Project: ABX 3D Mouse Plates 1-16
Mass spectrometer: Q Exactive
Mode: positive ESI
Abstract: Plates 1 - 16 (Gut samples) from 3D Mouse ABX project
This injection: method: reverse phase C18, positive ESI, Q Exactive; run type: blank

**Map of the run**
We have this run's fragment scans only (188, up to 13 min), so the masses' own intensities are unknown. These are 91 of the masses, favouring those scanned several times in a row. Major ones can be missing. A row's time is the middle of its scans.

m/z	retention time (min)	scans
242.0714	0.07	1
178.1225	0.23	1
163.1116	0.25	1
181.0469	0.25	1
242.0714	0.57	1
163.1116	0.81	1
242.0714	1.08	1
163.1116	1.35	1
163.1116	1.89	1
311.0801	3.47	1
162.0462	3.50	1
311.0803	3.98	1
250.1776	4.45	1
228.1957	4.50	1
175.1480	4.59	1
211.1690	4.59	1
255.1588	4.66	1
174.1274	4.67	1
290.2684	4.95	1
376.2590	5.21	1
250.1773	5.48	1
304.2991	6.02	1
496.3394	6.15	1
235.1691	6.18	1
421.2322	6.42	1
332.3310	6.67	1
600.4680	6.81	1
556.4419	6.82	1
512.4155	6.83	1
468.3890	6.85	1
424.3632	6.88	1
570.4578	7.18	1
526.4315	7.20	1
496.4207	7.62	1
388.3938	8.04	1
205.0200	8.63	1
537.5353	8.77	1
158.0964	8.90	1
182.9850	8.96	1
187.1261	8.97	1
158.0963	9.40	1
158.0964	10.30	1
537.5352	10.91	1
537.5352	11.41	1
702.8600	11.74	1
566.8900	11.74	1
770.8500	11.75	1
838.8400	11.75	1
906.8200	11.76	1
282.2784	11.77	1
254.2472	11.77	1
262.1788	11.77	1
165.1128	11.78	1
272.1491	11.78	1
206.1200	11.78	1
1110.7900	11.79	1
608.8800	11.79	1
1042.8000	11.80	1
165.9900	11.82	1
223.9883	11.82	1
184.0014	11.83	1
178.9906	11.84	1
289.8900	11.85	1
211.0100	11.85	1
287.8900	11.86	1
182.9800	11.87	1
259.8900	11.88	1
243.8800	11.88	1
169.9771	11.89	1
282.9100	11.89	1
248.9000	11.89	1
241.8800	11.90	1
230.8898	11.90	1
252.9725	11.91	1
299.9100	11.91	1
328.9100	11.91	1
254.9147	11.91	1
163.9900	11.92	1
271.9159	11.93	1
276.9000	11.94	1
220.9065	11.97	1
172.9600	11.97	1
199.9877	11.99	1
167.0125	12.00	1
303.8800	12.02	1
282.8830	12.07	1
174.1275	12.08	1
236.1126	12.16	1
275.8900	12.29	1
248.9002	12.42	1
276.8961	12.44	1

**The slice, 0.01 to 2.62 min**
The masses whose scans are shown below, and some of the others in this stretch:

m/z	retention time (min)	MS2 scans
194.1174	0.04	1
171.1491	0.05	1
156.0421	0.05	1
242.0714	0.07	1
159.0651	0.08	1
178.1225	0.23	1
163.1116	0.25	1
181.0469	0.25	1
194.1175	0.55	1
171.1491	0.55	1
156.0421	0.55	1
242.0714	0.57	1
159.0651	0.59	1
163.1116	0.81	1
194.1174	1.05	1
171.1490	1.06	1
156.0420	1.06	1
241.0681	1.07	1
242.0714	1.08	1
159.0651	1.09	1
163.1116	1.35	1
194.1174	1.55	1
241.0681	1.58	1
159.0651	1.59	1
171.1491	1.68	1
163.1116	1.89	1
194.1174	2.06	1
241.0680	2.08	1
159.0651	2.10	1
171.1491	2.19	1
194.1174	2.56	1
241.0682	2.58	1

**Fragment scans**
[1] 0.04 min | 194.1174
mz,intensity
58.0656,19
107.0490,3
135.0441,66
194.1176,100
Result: Tentatively (4-carboxyphenyl)methyl-trimethylazanium, C[N+](C)(C)Cc1ccc(C(=O)O)cc1 (C11H16NO2, [M]+).
Chance of each structure for C11H16NO2 [M]+:
- (4-carboxyphenyl)methyl-trimethylazanium, C[N+](C)(C)Cc1ccc(C(=O)O)cc1, p=58%
- (3-carboxyphenyl)methyl-trimethylazanium, C[N+](C)(C)Cc1cccc(C(=O)O)c1, p=6%
- none of these, p=36%

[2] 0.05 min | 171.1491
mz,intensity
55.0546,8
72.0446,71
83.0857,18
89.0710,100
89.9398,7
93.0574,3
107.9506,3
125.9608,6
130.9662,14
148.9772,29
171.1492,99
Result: Tentatively 3-Cyclohexyl-1,1-dimethylurea, CN(C)C(=O)NC1CCCCC1 (C9H18N2O, [M+H]+).
Chance of each structure for C9H18N2O [M+H]+:
- 3-Cyclohexyl-1,1-dimethylurea, CN(C)C(=O)NC1CCCCC1, p=57%
- none of these, p=43%

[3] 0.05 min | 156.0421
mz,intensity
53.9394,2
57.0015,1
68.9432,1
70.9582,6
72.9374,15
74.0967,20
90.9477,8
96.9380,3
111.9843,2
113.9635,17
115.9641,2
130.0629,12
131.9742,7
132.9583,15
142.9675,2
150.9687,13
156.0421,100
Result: Likely inorganic or metal-containing ion. A better scan would help confirm this.

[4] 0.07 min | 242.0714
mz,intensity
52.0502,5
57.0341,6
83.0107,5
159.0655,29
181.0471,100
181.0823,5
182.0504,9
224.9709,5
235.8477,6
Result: [M+Na]+ of C9H14O6, probably triacetin, CC(=O)OCC(COC(C)=O)OC(C)=O. Class: Glycerolipids. The selected precursor is its M+1 isotope peak.

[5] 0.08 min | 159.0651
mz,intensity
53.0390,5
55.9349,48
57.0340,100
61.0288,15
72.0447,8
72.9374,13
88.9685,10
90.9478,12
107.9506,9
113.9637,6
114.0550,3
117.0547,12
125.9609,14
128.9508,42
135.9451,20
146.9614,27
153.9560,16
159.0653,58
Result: Ion formula probably C7H11O4+. Possibly formed in the source.

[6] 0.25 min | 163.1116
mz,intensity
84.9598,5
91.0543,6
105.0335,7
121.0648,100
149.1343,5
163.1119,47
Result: Ion C11H15O+, likely [M+H]+ of C11H14O; structure open.
Chance of each structure for C11H14O [M+H]+:
- CC(C)c1ccc(CC=O)cc1, p=28%
- 3,8-dimethyl-3,4-dihydro-2H-chromene, Cc1cccc2c1OCC(C)C2, p=5%
- 4'-Isopropylacetophenone, CC(=O)c1ccc(C(C)C)cc1, p=4%
- none of these, p=63%

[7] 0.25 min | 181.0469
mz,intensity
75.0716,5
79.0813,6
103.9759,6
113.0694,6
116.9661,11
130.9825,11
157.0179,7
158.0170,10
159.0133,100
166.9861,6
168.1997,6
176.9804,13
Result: The ion is C5H13N2OS2+. Possibly formed in the source. Some main peaks are unassigned, so the spectrum may be mixed.

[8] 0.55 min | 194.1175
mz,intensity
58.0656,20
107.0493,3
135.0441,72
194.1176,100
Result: Tentatively (4-carboxyphenyl)methyl-trimethylazanium, C[N+](C)(C)Cc1ccc(C(=O)O)cc1 (C11H16NO2, [M]+).
Chance of each structure for C11H16NO2 [M]+:
- (4-carboxyphenyl)methyl-trimethylazanium, C[N+](C)(C)Cc1ccc(C(=O)O)cc1, p=58%
- (3-carboxyphenyl)methyl-trimethylazanium, C[N+](C)(C)Cc1cccc(C(=O)O)c1, p=6%
- none of these, p=36%

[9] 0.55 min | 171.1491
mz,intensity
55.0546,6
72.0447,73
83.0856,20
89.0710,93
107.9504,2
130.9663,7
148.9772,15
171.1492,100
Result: Ion C9H19N2O+, likely [M+H]+ of C9H18N2O; structure open.
Chance of each structure for C9H18N2O [M+H]+:
- 3-Cyclohexyl-1,1-dimethylurea, CN(C)C(=O)NC1CCCCC1, p=28%
- none of these, p=72%

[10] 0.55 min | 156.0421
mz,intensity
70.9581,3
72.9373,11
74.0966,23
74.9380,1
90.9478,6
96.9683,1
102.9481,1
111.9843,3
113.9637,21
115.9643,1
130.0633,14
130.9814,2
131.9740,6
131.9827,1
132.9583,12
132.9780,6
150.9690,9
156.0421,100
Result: Likely inorganic or metal-containing ion. A better scan would help confirm this.

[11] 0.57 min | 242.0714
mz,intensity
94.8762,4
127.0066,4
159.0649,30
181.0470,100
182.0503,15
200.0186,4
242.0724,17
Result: Tentatively triacetin, CC(=O)OCC(COC(C)=O)OC(C)=O (C9H14O6, [M+Na]+). The selected precursor is its M+1 isotope peak.

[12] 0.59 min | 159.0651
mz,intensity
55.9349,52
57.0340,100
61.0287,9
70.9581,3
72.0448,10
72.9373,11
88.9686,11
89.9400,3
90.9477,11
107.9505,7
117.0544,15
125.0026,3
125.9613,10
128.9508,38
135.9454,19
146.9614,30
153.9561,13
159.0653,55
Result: Ion formula probably C7H11O4+.

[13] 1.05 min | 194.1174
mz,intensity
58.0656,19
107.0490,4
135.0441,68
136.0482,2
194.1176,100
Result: Tentatively (4-carboxyphenyl)methyl-trimethylazanium, C[N+](C)(C)Cc1ccc(C(=O)O)cc1 (C11H16NO2, [M]+).
Chance of each structure for C11H16NO2 [M]+:
- (4-carboxyphenyl)methyl-trimethylazanium, C[N+](C)(C)Cc1ccc(C(=O)O)cc1, p=58%
- (3-carboxyphenyl)methyl-trimethylazanium, C[N+](C)(C)Cc1cccc(C(=O)O)c1, p=6%
- none of these, p=36%

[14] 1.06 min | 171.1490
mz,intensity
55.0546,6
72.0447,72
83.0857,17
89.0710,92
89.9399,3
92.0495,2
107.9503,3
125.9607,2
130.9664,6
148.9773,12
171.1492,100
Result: Ion C9H19N2O+, likely [M+H]+ of C9H18N2O; structure open.
Chance of each structure for C9H18N2O [M+H]+:
- 3-Cyclohexyl-1,1-dimethylurea, CN(C)C(=O)NC1CCCCC1, p=28%
- none of these, p=72%

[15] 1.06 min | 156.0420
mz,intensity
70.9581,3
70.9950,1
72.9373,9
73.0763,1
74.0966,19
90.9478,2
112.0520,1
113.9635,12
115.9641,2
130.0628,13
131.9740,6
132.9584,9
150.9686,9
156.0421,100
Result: Likely inorganic or metal-containing ion. A better scan would help confirm this.

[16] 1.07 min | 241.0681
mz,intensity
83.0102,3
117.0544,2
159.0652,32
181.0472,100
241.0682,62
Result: Tentatively triacetin, CC(=O)OCC(COC(C)=O)OC(C)=O (C9H14O6, [M+Na]+). Class: Glycerolipids.
Chance of each structure for C9H14O6 [M+Na]+:
- triacetin, CC(=O)OCC(COC(C)=O)OC(C)=O, p=69%
- none of these, p=31%

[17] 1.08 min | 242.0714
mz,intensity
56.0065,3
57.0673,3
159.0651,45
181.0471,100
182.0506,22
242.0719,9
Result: [M+Na]+ of C9H14O6, probably triacetin, CC(=O)OCC(COC(C)=O)OC(C)=O. The selected precursor is its M+1 isotope peak.

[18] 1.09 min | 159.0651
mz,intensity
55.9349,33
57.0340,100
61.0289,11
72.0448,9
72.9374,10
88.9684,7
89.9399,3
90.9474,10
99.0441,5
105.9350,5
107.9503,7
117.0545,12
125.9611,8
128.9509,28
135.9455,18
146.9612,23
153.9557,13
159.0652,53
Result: Ion formula probably C7H11O4+. Possibly formed in the source.

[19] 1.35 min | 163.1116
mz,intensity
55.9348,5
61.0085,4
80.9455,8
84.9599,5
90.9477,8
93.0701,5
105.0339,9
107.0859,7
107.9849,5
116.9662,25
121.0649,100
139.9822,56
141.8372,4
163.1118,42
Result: Ion C11H15O+, likely [M+H]+ of C11H14O; structure open.
Chance of each structure for C11H14O [M+H]+:
- 4'-Isopropylacetophenone, CC(=O)c1ccc(C(C)C)cc1, p=44%
- none of these, p=56%

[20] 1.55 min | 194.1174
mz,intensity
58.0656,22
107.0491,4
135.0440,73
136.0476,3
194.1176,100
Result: Tentatively (4-carboxyphenyl)methyl-trimethylazanium, C[N+](C)(C)Cc1ccc(C(=O)O)cc1 (C11H16NO2, [M]+).
Chance of each structure for C11H16NO2 [M]+:
- (4-carboxyphenyl)methyl-trimethylazanium, C[N+](C)(C)Cc1ccc(C(=O)O)cc1, p=58%
- (3-carboxyphenyl)methyl-trimethylazanium, C[N+](C)(C)Cc1cccc(C(=O)O)c1, p=6%
- none of these, p=36%

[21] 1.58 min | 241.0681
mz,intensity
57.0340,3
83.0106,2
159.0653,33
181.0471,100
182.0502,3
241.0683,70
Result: Tentatively triacetin, CC(=O)OCC(COC(C)=O)OC(C)=O (C9H14O6, [M+Na]+). Class: Glycerolipids.
Chance of each structure for C9H14O6 [M+Na]+:
- triacetin, CC(=O)OCC(COC(C)=O)OC(C)=O, p=69%
- none of these, p=31%

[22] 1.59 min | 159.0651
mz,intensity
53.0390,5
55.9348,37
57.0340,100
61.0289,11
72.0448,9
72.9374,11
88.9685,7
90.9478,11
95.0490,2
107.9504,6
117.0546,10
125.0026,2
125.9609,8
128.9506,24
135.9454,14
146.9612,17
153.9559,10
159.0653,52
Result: Ion formula probably C7H11O4+. Possibly formed in the source.

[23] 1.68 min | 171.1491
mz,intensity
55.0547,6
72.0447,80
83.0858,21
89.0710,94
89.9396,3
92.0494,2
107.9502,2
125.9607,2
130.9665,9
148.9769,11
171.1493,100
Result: Ion C9H19N2O+, likely [M+H]+ of C9H18N2O; structure open.
Chance of each structure for C9H18N2O [M+H]+:
- 3-Cyclohexyl-1,1-dimethylurea, CN(C)C(=O)NC1CCCCC1, p=28%
- none of these, p=72%

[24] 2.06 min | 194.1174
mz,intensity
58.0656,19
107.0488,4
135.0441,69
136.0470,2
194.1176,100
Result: Tentatively (4-carboxyphenyl)methyl-trimethylazanium, C[N+](C)(C)Cc1ccc(C(=O)O)cc1 (C11H16NO2, [M]+).
Chance of each structure for C11H16NO2 [M]+:
- (4-carboxyphenyl)methyl-trimethylazanium, C[N+](C)(C)Cc1ccc(C(=O)O)cc1, p=58%
- (3-carboxyphenyl)methyl-trimethylazanium, C[N+](C)(C)Cc1cccc(C(=O)O)c1, p=6%
- none of these, p=36%

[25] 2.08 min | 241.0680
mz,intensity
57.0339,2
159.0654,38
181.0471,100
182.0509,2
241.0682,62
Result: Tentatively triacetin, CC(=O)OCC(COC(C)=O)OC(C)=O (C9H14O6, [M+Na]+). Class: Glycerolipids.
Chance of each structure for C9H14O6 [M+Na]+:
- triacetin, CC(=O)OCC(COC(C)=O)OC(C)=O, p=69%
- none of these, p=31%

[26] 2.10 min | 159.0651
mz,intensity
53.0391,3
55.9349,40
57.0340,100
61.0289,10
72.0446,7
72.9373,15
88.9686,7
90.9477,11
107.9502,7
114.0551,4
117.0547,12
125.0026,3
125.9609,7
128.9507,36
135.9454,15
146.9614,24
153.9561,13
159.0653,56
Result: Ion formula probably C7H11O4+. Possibly formed in the source.

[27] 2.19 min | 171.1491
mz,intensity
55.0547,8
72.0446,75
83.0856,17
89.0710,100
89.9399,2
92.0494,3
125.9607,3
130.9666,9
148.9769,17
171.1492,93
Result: Ion C9H19N2O+, likely [M+H]+ of C9H18N2O; structure open.
Chance of each structure for C9H18N2O [M+H]+:
- 3-Cyclohexyl-1,1-dimethylurea, CN(C)C(=O)NC1CCCCC1, p=28%
- none of these, p=72%

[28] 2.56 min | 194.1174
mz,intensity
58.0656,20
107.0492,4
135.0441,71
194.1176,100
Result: Tentatively (4-carboxyphenyl)methyl-trimethylazanium, C[N+](C)(C)Cc1ccc(C(=O)O)cc1 (C11H16NO2, [M]+).
Chance of each structure for C11H16NO2 [M]+:
- (4-carboxyphenyl)methyl-trimethylazanium, C[N+](C)(C)Cc1ccc(C(=O)O)cc1, p=58%
- (3-carboxyphenyl)methyl-trimethylazanium, C[N+](C)(C)Cc1cccc(C(=O)O)c1, p=6%
- none of these, p=36%

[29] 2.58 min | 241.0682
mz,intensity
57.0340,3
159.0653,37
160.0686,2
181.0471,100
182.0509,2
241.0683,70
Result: Tentatively triacetin, CC(=O)OCC(COC(C)=O)OC(C)=O (C9H14O6, [M+Na]+). Class: Glycerolipids.
Chance of each structure for C9H14O6 [M+Na]+:
- triacetin, CC(=O)OCC(COC(C)=O)OC(C)=O, p=69%
- none of these, p=31%

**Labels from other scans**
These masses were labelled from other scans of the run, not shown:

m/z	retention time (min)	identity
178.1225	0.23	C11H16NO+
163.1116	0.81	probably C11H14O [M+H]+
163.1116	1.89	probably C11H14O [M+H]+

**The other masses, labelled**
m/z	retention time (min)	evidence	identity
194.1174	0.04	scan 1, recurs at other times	tentatively (4-carboxyphenyl)methyl-trimethylazanium, C11H16NO2 [M]+, usually a lab contaminant (perhaps background, or a peak's tail)
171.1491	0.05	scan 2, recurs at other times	tentatively 3-Cyclohexyl-1,1-dimethylurea, C9H18N2O [M+H]+ (perhaps background, or a peak's tail)
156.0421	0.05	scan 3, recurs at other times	probably an inorganic or metal-containing ion (perhaps background, or a peak's tail)
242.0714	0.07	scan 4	perhaps an isotope peak of C9H14NaO6+
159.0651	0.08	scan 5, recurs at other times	tentatively C7H11O4+ (perhaps background, or a peak's tail)
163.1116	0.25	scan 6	probably C11H14O [M+H]+
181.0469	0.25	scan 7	probably C5H13N2OS2+ (the spectrum may be mixed)
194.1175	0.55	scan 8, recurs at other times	tentatively (4-carboxyphenyl)methyl-trimethylazanium, C11H16NO2 [M]+, usually a lab contaminant (perhaps background, or a peak's tail)
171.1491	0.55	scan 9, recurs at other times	probably C9H18N2O [M+H]+ (perhaps background, or a peak's tail)
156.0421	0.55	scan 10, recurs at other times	probably an inorganic or metal-containing ion (perhaps background, or a peak's tail)
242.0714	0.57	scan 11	perhaps an isotope peak of C9H14NaO6+
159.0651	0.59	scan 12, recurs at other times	tentatively C7H11O4+ (perhaps background, or a peak's tail)
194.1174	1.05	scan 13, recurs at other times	tentatively (4-carboxyphenyl)methyl-trimethylazanium, C11H16NO2 [M]+, usually a lab contaminant (perhaps background, or a peak's tail)
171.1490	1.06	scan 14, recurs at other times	probably C9H18N2O [M+H]+ (perhaps background, or a peak's tail)
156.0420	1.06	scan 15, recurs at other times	probably an inorganic or metal-containing ion (perhaps background, or a peak's tail)
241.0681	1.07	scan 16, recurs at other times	tentatively triacetin, C9H14O6 [M+Na]+ (perhaps background, or a peak's tail)
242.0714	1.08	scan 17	perhaps an isotope peak of C9H14NaO6+
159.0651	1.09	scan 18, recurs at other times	tentatively C7H11O4+ (perhaps background, or a peak's tail)
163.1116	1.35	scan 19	probably C11H14O [M+H]+
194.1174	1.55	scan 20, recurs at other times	tentatively (4-carboxyphenyl)methyl-trimethylazanium, C11H16NO2 [M]+, usually a lab contaminant (perhaps background, or a peak's tail)
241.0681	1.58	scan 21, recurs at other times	tentatively triacetin, C9H14O6 [M+Na]+ (perhaps background, or a peak's tail)
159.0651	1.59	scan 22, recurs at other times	tentatively C7H11O4+ (perhaps background, or a peak's tail)
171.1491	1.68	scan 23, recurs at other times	probably C9H18N2O [M+H]+ (perhaps background, or a peak's tail)
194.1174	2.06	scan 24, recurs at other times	tentatively (4-carboxyphenyl)methyl-trimethylazanium, C11H16NO2 [M]+, usually a lab contaminant (perhaps background, or a peak's tail)
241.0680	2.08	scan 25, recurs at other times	tentatively triacetin, C9H14O6 [M+Na]+ (perhaps background, or a peak's tail)
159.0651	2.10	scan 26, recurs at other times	tentatively C7H11O4+ (perhaps background, or a peak's tail)
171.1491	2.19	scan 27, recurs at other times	probably C9H18N2O [M+H]+ (perhaps background, or a peak's tail)
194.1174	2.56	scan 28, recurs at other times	tentatively (4-carboxyphenyl)methyl-trimethylazanium, C11H16NO2 [M]+, usually a lab contaminant (perhaps background, or a peak's tail)
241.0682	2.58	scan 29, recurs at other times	tentatively triacetin, C9H14O6 [M+Na]+ (perhaps background, or a peak's tail)